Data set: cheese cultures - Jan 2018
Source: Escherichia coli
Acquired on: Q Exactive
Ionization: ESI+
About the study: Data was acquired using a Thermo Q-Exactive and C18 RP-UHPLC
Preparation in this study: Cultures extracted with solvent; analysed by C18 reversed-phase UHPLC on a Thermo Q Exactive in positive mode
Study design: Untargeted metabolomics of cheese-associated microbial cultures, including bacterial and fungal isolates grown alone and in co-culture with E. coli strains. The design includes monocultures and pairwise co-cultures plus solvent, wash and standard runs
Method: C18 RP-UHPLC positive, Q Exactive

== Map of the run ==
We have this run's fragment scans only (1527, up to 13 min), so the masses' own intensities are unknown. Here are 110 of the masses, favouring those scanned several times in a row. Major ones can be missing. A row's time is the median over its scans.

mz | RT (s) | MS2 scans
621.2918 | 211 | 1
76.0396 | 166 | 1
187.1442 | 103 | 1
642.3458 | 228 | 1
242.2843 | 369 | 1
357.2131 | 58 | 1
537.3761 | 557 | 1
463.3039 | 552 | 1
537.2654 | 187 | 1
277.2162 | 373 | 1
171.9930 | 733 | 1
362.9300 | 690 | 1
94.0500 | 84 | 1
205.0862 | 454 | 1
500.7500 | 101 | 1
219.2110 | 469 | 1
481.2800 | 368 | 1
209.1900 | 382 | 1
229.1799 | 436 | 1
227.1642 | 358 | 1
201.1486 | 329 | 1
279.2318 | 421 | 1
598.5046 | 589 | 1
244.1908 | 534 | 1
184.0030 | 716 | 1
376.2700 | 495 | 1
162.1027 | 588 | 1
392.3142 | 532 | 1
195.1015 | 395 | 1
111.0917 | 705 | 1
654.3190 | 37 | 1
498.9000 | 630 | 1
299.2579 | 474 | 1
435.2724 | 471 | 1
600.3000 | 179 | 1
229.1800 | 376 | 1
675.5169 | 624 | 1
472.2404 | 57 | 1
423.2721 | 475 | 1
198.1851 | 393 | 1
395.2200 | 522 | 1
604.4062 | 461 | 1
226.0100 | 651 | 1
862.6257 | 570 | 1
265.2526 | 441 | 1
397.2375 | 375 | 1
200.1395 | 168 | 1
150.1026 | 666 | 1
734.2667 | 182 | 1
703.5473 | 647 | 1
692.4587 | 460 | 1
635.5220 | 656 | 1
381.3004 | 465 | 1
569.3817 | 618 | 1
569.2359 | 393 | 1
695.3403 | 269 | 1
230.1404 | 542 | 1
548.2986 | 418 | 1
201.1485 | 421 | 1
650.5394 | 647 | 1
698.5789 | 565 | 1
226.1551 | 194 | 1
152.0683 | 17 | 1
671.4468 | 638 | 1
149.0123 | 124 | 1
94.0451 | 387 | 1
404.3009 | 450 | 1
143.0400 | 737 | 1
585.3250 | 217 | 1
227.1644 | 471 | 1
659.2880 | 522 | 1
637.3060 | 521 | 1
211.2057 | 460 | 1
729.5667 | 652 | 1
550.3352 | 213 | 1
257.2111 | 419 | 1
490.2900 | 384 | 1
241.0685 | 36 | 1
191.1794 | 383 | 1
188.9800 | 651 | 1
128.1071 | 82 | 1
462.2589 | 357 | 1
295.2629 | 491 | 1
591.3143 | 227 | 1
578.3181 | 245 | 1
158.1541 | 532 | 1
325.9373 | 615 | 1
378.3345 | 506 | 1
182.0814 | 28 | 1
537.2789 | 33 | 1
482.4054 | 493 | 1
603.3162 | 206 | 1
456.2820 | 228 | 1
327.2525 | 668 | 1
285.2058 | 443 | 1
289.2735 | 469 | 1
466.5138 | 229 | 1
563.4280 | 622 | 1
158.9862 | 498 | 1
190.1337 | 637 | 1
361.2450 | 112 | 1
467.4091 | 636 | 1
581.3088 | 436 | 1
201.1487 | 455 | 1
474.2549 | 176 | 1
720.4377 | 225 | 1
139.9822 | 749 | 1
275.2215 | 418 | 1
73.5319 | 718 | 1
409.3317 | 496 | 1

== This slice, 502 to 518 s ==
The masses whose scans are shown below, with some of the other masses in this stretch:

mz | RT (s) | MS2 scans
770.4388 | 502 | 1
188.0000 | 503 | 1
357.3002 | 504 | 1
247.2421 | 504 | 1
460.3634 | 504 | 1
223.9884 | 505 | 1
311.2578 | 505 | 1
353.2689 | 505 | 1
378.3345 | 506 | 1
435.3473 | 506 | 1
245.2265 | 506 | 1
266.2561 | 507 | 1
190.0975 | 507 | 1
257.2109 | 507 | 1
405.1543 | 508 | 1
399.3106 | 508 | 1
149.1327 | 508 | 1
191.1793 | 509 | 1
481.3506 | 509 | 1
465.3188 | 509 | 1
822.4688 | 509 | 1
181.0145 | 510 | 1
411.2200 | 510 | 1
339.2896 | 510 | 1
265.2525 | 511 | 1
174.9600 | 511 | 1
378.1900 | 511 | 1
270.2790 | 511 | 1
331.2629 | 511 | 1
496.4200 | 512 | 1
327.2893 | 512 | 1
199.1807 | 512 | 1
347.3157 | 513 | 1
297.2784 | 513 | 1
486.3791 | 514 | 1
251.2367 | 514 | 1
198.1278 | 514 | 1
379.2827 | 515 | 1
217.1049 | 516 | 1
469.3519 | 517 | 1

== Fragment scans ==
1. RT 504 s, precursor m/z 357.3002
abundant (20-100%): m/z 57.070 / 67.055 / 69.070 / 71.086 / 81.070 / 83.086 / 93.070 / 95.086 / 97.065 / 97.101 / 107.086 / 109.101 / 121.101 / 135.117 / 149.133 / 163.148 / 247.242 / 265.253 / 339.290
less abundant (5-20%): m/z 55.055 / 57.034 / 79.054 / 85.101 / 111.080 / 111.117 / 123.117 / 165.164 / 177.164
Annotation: [M+H]+ of MG 18:1, C21H40O4. Confidence 0.97.
Peak assignments:
- 339.290 = C21H39O3+ loss of H2O
- 265.253 = C18H33O+ loss of C3H8O3
- 247.242 = C18H31+
- 177.164 = C13H21+
- 165.164 = C12H21+ loss of C9H20O4
- 163.148 = C12H19+
- 149.133 = C11H17+
- 135.117 = C10H15+
- 123.117 = C9H15+
- 121.101 = C9H13+
- 111.117 = C8H15+
- 111.080 = C7H11O+
- 109.101 = C8H13+
- 107.086 = C8H11+
- 97.101 = C7H13+
- 97.065 = C6H9O+
- 95.086 = C7H11+
- 93.070 = C7H9+
- 85.101 = C6H13+
- 83.086 = C6H11+
- 81.070 = C6H9+
- 79.054 = C6H7+
- 71.086 = C5H11+
- 69.070 = C5H9+
- 67.055 = C5H7+
- 57.070 = C4H9+
- 57.034 = C3H5O+
- 55.055 = C4H7+

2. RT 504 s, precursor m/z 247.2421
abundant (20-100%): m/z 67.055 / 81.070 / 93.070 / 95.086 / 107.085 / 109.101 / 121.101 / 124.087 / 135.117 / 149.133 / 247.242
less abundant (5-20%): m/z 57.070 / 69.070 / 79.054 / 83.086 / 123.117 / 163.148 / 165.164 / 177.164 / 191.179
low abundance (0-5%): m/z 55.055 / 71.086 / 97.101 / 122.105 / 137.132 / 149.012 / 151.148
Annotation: Ion formula C18H31+; adduct and structure open. Confidence 1.00.
Peak assignments:
- 247.242 = C18H31+ precursor
- 191.179 = C14H23+ loss of C4H8
- 177.164 = C13H21+ loss of C5H10
- 165.164 = C12H21+ loss of C6H10
- 163.148 = C12H19+ loss of C6H12
- 151.148 = C11H19+ loss of C7H12
- 149.133 = C11H17+ loss of C7H14
- 135.117 = C10H15+ loss of C8H16
- 123.117 = C9H15+ loss of C9H16
- 121.101 = C9H13+ loss of C9H18
- 109.101 = C8H13+ loss of C10H18
- 107.085 = C8H11+ loss of C10H20
- 95.086 = C7H11+ loss of C11H20
- 93.070 = C7H9+ loss of C11H22
- 83.086 = C6H11+ loss of C12H20
- 81.070 = C6H9+ loss of C12H22
- 79.054 = C6H7+ loss of C12H24
- 71.086 = C5H11+ loss of C13H20
- 69.070 = C5H9+ loss of C13H22
- 67.055 = C5H7+ loss of C13H24
- 57.070 = C4H9+ loss of C14H22

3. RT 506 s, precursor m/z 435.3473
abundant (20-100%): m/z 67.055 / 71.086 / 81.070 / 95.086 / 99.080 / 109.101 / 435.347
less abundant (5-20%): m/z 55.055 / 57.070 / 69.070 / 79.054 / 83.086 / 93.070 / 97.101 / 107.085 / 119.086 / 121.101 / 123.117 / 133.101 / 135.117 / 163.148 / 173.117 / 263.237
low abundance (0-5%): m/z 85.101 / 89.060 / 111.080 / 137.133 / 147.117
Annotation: Ion formula C27H47O4+; adduct and structure open. Confidence 0.99.
Peak assignments:
- 435.347 = C27H47O4+ precursor
- 263.237 = C18H31O+ loss of C9H16O3
- 173.117 = C9H17O3+
- 163.148 = C12H19+
- 135.117 = C10H15+
- 133.101 = C10H13+
- 123.117 = C9H15+
- 121.101 = C9H13+
- 119.086 = C9H11+
- 109.101 = C8H13+
- 107.085 = C8H11+
- 99.080 = C6H11O+
- 97.101 = C7H13+
- 95.086 = C7H11+
- 93.070 = C7H9+
- 83.086 = C6H11+
- 81.070 = C6H9+
- 79.054 = C6H7+
- 71.086 = C5H11+
- 69.070 = C5H9+
- 67.055 = C5H7+
- 57.070 = C4H9+
- 55.055 = C4H7+

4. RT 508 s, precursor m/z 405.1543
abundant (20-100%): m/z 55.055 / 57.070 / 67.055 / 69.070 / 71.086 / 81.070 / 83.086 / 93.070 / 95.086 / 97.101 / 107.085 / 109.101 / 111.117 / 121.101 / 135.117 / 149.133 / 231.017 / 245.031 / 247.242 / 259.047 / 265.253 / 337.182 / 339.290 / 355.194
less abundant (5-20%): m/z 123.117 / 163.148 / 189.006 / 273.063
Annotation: Candidate ion formulas, none certain: C20H23F2N4OS+ 0.65; C21H25O8+ 0.34. If right, neutral C20H22F2N4OS, [M+H]+. Assuming C20H23F2N4OS+: assigned product ions: 273.063 C10H11F2N4OS+, 245.031 C8H7F2N4OS+, 163.148 C12H19+, 149.133 C11H17+, 135.117 C10H15+, 123.117 C9H15+, 121.101 C9H13+, 111.117 C8H15+, 109.101 C8H13+, 107.085 C8H11+, 97.101 C7H13+, 95.086 C7H11+, 93.070 C7H9+, 83.086 C6H11+, 81.070 C6H9+, 71.086 C5H11+, 69.070 C5H9+, 67.055 C5H7+, 57.070 C4H9+, 55.055 C4H7+.

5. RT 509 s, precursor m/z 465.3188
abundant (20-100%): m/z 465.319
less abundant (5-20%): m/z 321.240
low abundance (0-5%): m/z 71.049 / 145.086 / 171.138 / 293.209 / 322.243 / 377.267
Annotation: Ion formula probably C25H46NaO6+.
Peak assignments:
- 465.319 = C25H46NaO6+ precursor
- 377.267 = C21H38NaO4+ loss of C4H8O2
- 321.240 = C18H34NaO3+ loss of C7H12O3
- 293.209 = C16H30NaO3+ loss of C9H16O3
- 145.086 = C7H13O3+
- 71.049 = C4H7O+

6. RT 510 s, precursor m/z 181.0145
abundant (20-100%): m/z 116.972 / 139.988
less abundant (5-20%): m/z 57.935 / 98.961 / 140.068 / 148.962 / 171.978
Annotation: Likely inorganic or metal-containing ion. Confidence 0.80.

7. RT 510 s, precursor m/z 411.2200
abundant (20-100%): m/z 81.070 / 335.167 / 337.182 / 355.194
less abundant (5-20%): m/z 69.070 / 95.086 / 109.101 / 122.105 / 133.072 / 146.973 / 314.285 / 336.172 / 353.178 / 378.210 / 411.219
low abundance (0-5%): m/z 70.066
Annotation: By mass alone: 109.101 C8H13+, 95.086 C7H11+, 81.070 C6H9+, 69.070 C5H9+.

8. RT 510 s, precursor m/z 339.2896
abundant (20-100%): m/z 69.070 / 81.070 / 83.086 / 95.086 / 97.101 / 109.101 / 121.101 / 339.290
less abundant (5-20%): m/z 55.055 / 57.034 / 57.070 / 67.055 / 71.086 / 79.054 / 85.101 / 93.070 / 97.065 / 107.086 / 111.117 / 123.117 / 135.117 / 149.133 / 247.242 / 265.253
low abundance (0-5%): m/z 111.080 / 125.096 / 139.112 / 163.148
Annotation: Ion formula C21H39O3+; adduct and structure open. Confidence 1.00. Class: Glycerolipids.
Peak assignments:
- 339.290 = C21H39O3+ precursor
- 265.253 = C18H33O+ loss of C3H6O2
- 247.242 = C18H31+ loss of C3H8O3
- 163.148 = C12H19+ loss of C9H20O3
- 149.133 = C11H17+ loss of C10H22O3
- 139.112 = C9H15O+
- 135.117 = C10H15+
- 125.096 = C8H13O+
- 123.117 = C9H15+
- 121.101 = C9H13+
- 111.117 = C8H15+
- 111.080 = C7H11O+
- 109.101 = C8H13+
- 107.086 = C8H11+
- 97.101 = C7H13+
- 97.065 = C6H9O+
- 95.086 = C7H11+
- 93.070 = C7H9+
- 85.101 = C6H13+
- 83.086 = C6H11+
- 81.070 = C6H9+
- 79.054 = C6H7+
- 71.086 = C5H11+
- 69.070 = C5H9+
- 67.055 = C5H7+
- 57.070 = C4H9+
- 57.034 = C3H5O+
- 55.055 = C4H7+

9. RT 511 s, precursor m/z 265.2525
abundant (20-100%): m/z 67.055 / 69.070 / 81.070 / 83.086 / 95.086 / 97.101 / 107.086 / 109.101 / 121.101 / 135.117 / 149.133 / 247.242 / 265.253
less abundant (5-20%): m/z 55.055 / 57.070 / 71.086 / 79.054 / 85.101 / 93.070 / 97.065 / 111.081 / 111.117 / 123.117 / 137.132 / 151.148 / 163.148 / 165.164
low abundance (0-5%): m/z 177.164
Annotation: Ion formula C18H33O+; adduct and structure open. Confidence 1.00. Class: Fatty Acyls.
Peak assignments:
- 265.253 = C18H33O+ precursor
- 247.242 = C18H31+ loss of H2O
- 177.164 = C13H21+ loss of C5H12O
- 165.164 = C12H21+ loss of C6H12O
- 163.148 = C12H19+ loss of C6H14O
- 151.148 = C11H19+ loss of C7H14O
- 149.133 = C11H17+ loss of C7H16O
- 137.132 = C10H17+ loss of C8H16O
- 135.117 = C10H15+ loss of C8H18O
- 123.117 = C9H15+ loss of C9H18O
- 121.101 = C9H13+ loss of C9H20O
- 111.117 = C8H15+ loss of C10H18O
- 111.081 = C7H11O+ loss of C11H22
- 109.101 = C8H13+ loss of C10H20O
- 107.086 = C8H11+ loss of C10H22O
- 97.101 = C7H13+ loss of C11H20O
- 97.065 = C6H9O+ loss of C12H24
- 95.086 = C7H11+ loss of C11H22O
- 93.070 = C7H9+ loss of C11H24O
- 85.101 = C6H13+ loss of C12H20O
- 83.086 = C6H11+ loss of C12H22O
- 81.070 = C6H9+ loss of C12H24O
- 79.054 = C6H7+ loss of C12H26O
- 71.086 = C5H11+ loss of C13H22O
- 69.070 = C5H9+ loss of C13H24O
- 67.055 = C5H7+ loss of C13H26O
- 57.070 = C4H9+
- 55.055 = C4H7+

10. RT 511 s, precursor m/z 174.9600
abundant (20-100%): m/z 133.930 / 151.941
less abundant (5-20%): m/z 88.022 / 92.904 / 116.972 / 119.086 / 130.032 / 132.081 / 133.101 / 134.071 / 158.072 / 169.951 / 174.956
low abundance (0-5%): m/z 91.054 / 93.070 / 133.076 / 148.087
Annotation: Likely inorganic or metal-containing ion. A better scan would help confirm this. Confidence 0.78.

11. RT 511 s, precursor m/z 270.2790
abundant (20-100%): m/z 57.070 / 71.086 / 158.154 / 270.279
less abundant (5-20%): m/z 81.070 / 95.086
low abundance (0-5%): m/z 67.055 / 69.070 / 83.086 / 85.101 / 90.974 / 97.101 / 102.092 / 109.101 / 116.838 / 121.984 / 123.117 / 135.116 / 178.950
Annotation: Likely formula C17H35NO ([M+H]+, ion C17H36NO+). Confidence 0.92.
Peak assignments:
- 270.279 = C17H36NO+ precursor
- 158.154 = C9H20NO+ loss of C8H16
- 135.116 = C10H15+
- 123.117 = C9H15+
- 109.101 = C8H13+
- 102.092 = C5H12NO+ loss of C12H24
- 97.101 = C7H13+ loss of C10H23NO
- 95.086 = C7H11+
- 85.101 = C6H13+ loss of C11H23NO
- 83.086 = C6H11+ loss of C11H25NO
- 81.070 = C6H9+
- 71.086 = C5H11+ loss of C12H25NO
- 69.070 = C5H9+
- 67.055 = C5H7+
- 57.070 = C4H9+
Possible structures for C17H35NO [M+H]+ (probability):
- N,N-bis(2-ethylhexyl)formamide, CCCCC(CC)CN(C=O)CC(CC)CCCC: 0.28
- N,N-dioctylformamide, CCCCCCCCN(C=O)CCCCCCCC: 0.06
- N-octylnonanamide, CCCCCCCCNC(=O)CCCCCCCC: 0.04
- something else: 0.62

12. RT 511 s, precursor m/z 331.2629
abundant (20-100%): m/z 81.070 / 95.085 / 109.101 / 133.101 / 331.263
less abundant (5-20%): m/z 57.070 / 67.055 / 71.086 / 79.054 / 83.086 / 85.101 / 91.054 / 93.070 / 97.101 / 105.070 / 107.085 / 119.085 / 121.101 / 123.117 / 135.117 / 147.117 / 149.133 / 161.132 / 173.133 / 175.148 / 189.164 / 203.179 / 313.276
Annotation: Tentatively the lipid FA 22:4;O (C22H36O3, [M+H-H2O]+). Confidence 0.82.
Peak assignments:
- 331.263 = C22H35O2+ precursor
- 203.179 = C15H23+ loss of C7H12O2
- 189.164 = C14H21+ loss of C8H14O2
- 175.148 = C13H19+ loss of C9H16O2
- 173.133 = C13H17+ loss of C9H18O2
- 161.132 = C12H17+ loss of C10H18O2
- 149.133 = C11H17+ loss of C11H18O2
- 147.117 = C11H15+ loss of C11H20O2
- 135.117 = C10H15+ loss of C12H20O2
- 133.101 = C10H13+ loss of C12H22O2
- 123.117 = C9H15+
- 121.101 = C9H13+
- 119.085 = C9H11+
- 109.101 = C8H13+
- 107.085 = C8H11+
- 105.070 = C8H9+
- 97.101 = C7H13+
- 95.085 = C7H11+
- 93.070 = C7H9+
- 91.054 = C7H7+
- 85.101 = C6H13+
- 83.086 = C6H11+
- 81.070 = C6H9+
- 79.054 = C6H7+
- 71.086 = C5H11+
- 67.055 = C5H7+
- 57.070 = C4H9+

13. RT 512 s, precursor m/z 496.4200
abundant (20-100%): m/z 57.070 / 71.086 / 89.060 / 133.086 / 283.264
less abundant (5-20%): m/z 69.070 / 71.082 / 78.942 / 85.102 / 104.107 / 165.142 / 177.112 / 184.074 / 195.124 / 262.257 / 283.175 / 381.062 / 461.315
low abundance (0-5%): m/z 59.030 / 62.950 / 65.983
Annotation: [M+NH4]+ of C26H54O7; a weak lead is 3,6,9,12,15,18-Hexaoxadotriacontan-1-ol, CCCCCCCCCCCCCCOCCOCCOCCOCCOCCOCCO or something close to it. Confidence 0.57. Class: Organooxygen compounds.
Peak assignments:
- 283.175 = C12H27O7+
- 85.102 = C6H13+
- 71.086 = C5H11+
- 69.070 = C5H9+
- 57.070 = C4H9+

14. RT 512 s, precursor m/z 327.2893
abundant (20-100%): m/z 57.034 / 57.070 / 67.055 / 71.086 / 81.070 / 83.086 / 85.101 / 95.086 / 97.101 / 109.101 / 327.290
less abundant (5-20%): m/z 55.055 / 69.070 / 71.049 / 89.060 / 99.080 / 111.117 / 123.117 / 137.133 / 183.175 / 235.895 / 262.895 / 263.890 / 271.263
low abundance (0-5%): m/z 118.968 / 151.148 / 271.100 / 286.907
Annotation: Tentatively the lipid MG 17:0 (C20H40O4, [M+H-H2O]+). Confidence 0.66.
Peak assignments:
- 327.290 = C20H39O3+ precursor
- 271.263 = C17H35O2+ loss of C3H4O
- 183.175 = C12H23O+ loss of C8H16O2
- 137.133 = C10H17+ loss of C10H22O3
- 123.117 = C9H15+
- 111.117 = C8H15+
- 109.101 = C8H13+
- 99.080 = C6H11O+
- 97.101 = C7H13+
- 95.086 = C7H11+
- 85.101 = C6H13+
- 83.086 = C6H11+
- 81.070 = C6H9+
- 71.086 = C5H11+
- 71.049 = C4H7O+
- 69.070 = C5H9+
- 67.055 = C5H7+
- 57.070 = C4H9+
- 57.034 = C3H5O+
- 55.055 = C4H7+

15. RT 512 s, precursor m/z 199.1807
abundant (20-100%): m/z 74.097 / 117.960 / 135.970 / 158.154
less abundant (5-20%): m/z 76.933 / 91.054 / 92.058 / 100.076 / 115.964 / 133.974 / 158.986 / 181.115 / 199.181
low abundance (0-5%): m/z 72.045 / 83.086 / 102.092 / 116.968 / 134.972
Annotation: Ion formula probably C11H23N2O+.

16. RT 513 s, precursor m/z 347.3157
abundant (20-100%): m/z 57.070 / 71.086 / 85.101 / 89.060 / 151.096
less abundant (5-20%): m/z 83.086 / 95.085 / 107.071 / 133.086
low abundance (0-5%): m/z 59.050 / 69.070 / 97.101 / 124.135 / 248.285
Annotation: Likely 2-[2-(2-tetradecoxyethoxy)ethoxy]ethanol, CCCCCCCCCCCCCCOCCOCCOCCO or a close isomer (C20H42O4, [M+H]+). Confidence 0.71. Class: Organooxygen compounds.
Peak assignments:
- 151.096 = C6H15O4+ loss of C14H28
- 107.071 = C4H11O3+
- 95.085 = C7H11+
- 85.101 = C6H13+
- 83.086 = C6H11+
- 71.086 = C5H11+
- 69.070 = C5H9+
- 59.050 = C3H7O+
- 57.070 = C4H9+

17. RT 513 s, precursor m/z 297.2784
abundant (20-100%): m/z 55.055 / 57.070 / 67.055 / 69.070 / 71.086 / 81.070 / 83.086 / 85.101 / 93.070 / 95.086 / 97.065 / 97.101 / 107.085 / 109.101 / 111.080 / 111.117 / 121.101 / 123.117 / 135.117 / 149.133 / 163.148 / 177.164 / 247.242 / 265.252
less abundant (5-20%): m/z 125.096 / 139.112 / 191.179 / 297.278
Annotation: Tentatively the lipid FA 18:1 methyl ester (C19H36O2, [M+H]+). Confidence 0.65.
Peak assignments:
- 297.278 = C19H37O2+ precursor
- 265.252 = C18H33O+ loss of CH4O
- 247.242 = C18H31+
- 163.148 = C12H19+
- 149.133 = C11H17+
- 139.112 = C9H15O+ loss of C10H22O
- 135.117 = C10H15+
- 125.096 = C8H13O+ loss of C11H24O
- 123.117 = C9H15+ loss of C10H22O2
- 121.101 = C9H13+
- 111.117 = C8H15+ loss of C11H22O2
- 111.080 = C7H11O+ loss of C12H26O
- 109.101 = C8H13+ loss of C11H24O2
- 107.085 = C8H11+
- 97.101 = C7H13+
- 97.065 = C6H9O+
- 95.086 = C7H11+
- 93.070 = C7H9+
- 85.101 = C6H13+
- 83.086 = C6H11+
- 81.070 = C6H9+
- 71.086 = C5H11+
- 69.070 = C5H9+
- 67.055 = C5H7+
- 57.070 = C4H9+
- 55.055 = C4H7+

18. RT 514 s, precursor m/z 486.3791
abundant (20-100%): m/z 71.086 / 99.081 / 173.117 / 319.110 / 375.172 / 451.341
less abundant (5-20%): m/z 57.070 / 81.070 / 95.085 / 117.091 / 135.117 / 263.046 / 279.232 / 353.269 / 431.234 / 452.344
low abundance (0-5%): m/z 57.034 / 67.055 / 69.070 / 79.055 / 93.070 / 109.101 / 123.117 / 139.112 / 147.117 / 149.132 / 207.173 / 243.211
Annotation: Ion formula probably C27H52NO6+. This ion alone may not settle the call. Confidence 0.75.
Peak assignments:
- 451.341 = C27H47O5+ loss of H2O + NH3
- 353.269 = C21H37O4+ loss of C6H15NO2
- 279.232 = C18H31O2+
- 173.117 = C9H17O3+
- 149.132 = C11H17+
- 135.117 = C10H15+
- 117.091 = C6H13O2+
- 99.081 = C6H11O+
- 95.085 = C7H11+
- 81.070 = C6H9+
- 71.086 = C5H11+
- 57.070 = C4H9+
- 57.034 = C3H5O+

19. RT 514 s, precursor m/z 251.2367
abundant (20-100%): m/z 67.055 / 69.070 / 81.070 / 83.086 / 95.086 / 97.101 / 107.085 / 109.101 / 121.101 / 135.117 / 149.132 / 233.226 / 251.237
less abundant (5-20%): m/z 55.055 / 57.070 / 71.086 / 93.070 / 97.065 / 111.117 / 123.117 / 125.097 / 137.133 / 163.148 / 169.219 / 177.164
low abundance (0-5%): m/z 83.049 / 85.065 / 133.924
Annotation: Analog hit: FA 18:1 | [M+H-H2O]+ | delta -14.0157 | -CH2. That gives C17H31O+.
Peak assignments:
- 251.237 = C17H31O+ precursor
- 233.226 = C17H29+ loss of H2O
- 177.164 = C13H21+ loss of C4H10O
- 163.148 = C12H19+ loss of C5H12O
- 149.132 = C11H17+ loss of C6H14O
- 137.133 = C10H17+ loss of C7H14O
- 135.117 = C10H15+ loss of C7H16O
- 123.117 = C9H15+ loss of C8H16O
- 121.101 = C9H13+ loss of C8H18O
- 111.117 = C8H15+ loss of C9H16O
- 109.101 = C8H13+ loss of C9H18O
- 107.085 = C8H11+ loss of C9H20O
- 97.101 = C7H13+ loss of C10H18O
- 97.065 = C6H9O+ loss of C11H22
- 95.086 = C7H11+ loss of C10H20O
- 93.070 = C7H9+ loss of C10H22O
- 85.065 = C5H9O+ loss of C12H22
- 83.086 = C6H11+ loss of C11H20O
- 83.049 = C5H7O+ loss of C12H24
- 81.070 = C6H9+ loss of C11H22O
- 71.086 = C5H11+ loss of C12H20O
- 69.070 = C5H9+ loss of C12H22O
- 67.055 = C5H7+ loss of C12H24O
- 57.070 = C4H9+ loss of C13H22O
- 55.055 = C4H7+ loss of C13H24O

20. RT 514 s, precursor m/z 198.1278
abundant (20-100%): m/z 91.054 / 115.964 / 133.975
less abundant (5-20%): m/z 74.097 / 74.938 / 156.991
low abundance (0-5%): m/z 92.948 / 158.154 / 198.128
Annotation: Ion formula C14H16N+; adduct and structure open. Much of the strong signal is not assigned to this ion.

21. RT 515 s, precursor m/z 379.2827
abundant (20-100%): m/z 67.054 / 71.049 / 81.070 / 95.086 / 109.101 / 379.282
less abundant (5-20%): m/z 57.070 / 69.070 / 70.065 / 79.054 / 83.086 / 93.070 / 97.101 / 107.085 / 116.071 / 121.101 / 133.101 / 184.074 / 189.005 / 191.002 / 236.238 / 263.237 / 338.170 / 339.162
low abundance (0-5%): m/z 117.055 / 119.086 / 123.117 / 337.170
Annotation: By mass alone: 133.101 C10H13+, 123.117 C9H15+, 121.101 C9H13+, 119.086 C9H11+, 117.055 C5H9O3+, 116.071 C5H10NO2+, 109.101 C8H13+, 107.085 C8H11+, 97.101 C7H13+, 95.086 C7H11+, 93.070 C7H9+, 83.086 C6H11+, 81.070 C6H9+, 79.054 C6H7+, 71.049 C4H7O+, 70.065 C4H8N+, 69.070 C5H9+, 67.054 C5H7+, 57.070 C4H9+. Often a marker: 70.065 (proline immonium); isomers are possible.

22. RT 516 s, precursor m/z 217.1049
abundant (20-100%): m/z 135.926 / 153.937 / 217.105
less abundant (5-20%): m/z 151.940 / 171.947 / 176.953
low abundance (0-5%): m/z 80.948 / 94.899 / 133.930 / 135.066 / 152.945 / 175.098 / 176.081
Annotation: Likely inorganic or metal-containing ion. A better scan would help confirm this. Confidence 0.78.

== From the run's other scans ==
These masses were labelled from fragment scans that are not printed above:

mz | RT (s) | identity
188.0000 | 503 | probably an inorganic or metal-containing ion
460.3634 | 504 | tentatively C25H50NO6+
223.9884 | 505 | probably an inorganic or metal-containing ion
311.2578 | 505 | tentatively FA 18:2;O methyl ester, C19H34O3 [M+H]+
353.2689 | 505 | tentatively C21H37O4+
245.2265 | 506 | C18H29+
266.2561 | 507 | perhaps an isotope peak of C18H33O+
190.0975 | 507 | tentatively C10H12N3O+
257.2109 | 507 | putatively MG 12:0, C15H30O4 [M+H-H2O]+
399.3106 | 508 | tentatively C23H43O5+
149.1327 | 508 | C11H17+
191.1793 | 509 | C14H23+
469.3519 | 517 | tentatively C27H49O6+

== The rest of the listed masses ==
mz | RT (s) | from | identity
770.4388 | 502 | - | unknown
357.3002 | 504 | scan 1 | MG 18:1, C21H40O4 [M+H]+
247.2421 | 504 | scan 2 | C18H31+
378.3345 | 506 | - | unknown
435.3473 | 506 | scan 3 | C27H47O4+
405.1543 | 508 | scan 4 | unknown
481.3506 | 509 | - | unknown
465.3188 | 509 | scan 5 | tentatively C25H46NaO6+
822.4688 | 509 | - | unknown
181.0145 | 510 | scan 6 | probably an inorganic or metal-containing ion
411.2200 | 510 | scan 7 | unknown
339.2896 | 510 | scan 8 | C21H39O3+
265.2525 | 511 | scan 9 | C18H33O+
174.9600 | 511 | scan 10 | probably an inorganic or metal-containing ion
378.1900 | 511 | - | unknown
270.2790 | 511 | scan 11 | probably C17H35NO [M+H]+
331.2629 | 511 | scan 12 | tentatively FA 22:4;O, C22H36O3 [M+H-H2O]+
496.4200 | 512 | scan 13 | tentatively 3,6,9,12,15,18-Hexaoxadotriacontan-1-ol or an isomer, C26H54O7 [M+NH4]+, usually a lab contaminant
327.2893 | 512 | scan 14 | tentatively MG 17:0, C20H40O4 [M+H-H2O]+
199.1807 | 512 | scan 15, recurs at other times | tentatively C11H23N2O+ (perhaps background, or a peak's tail)
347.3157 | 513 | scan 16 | likely 2-[2-(2-tetradecoxyethoxy)ethoxy]ethanol or an isomer, C20H42O4 [M+H]+, usually a lab contaminant
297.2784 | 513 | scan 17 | tentatively FA 18:1 methyl ester, C19H36O2 [M+H]+
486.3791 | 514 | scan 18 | tentatively C27H52NO6+
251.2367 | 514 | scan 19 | C17H31O+
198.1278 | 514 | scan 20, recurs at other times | probably C14H16N+ (the spectrum may be mixed) (perhaps background, or a peak's tail)
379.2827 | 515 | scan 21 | unknown
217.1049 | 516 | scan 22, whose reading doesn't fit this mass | unknown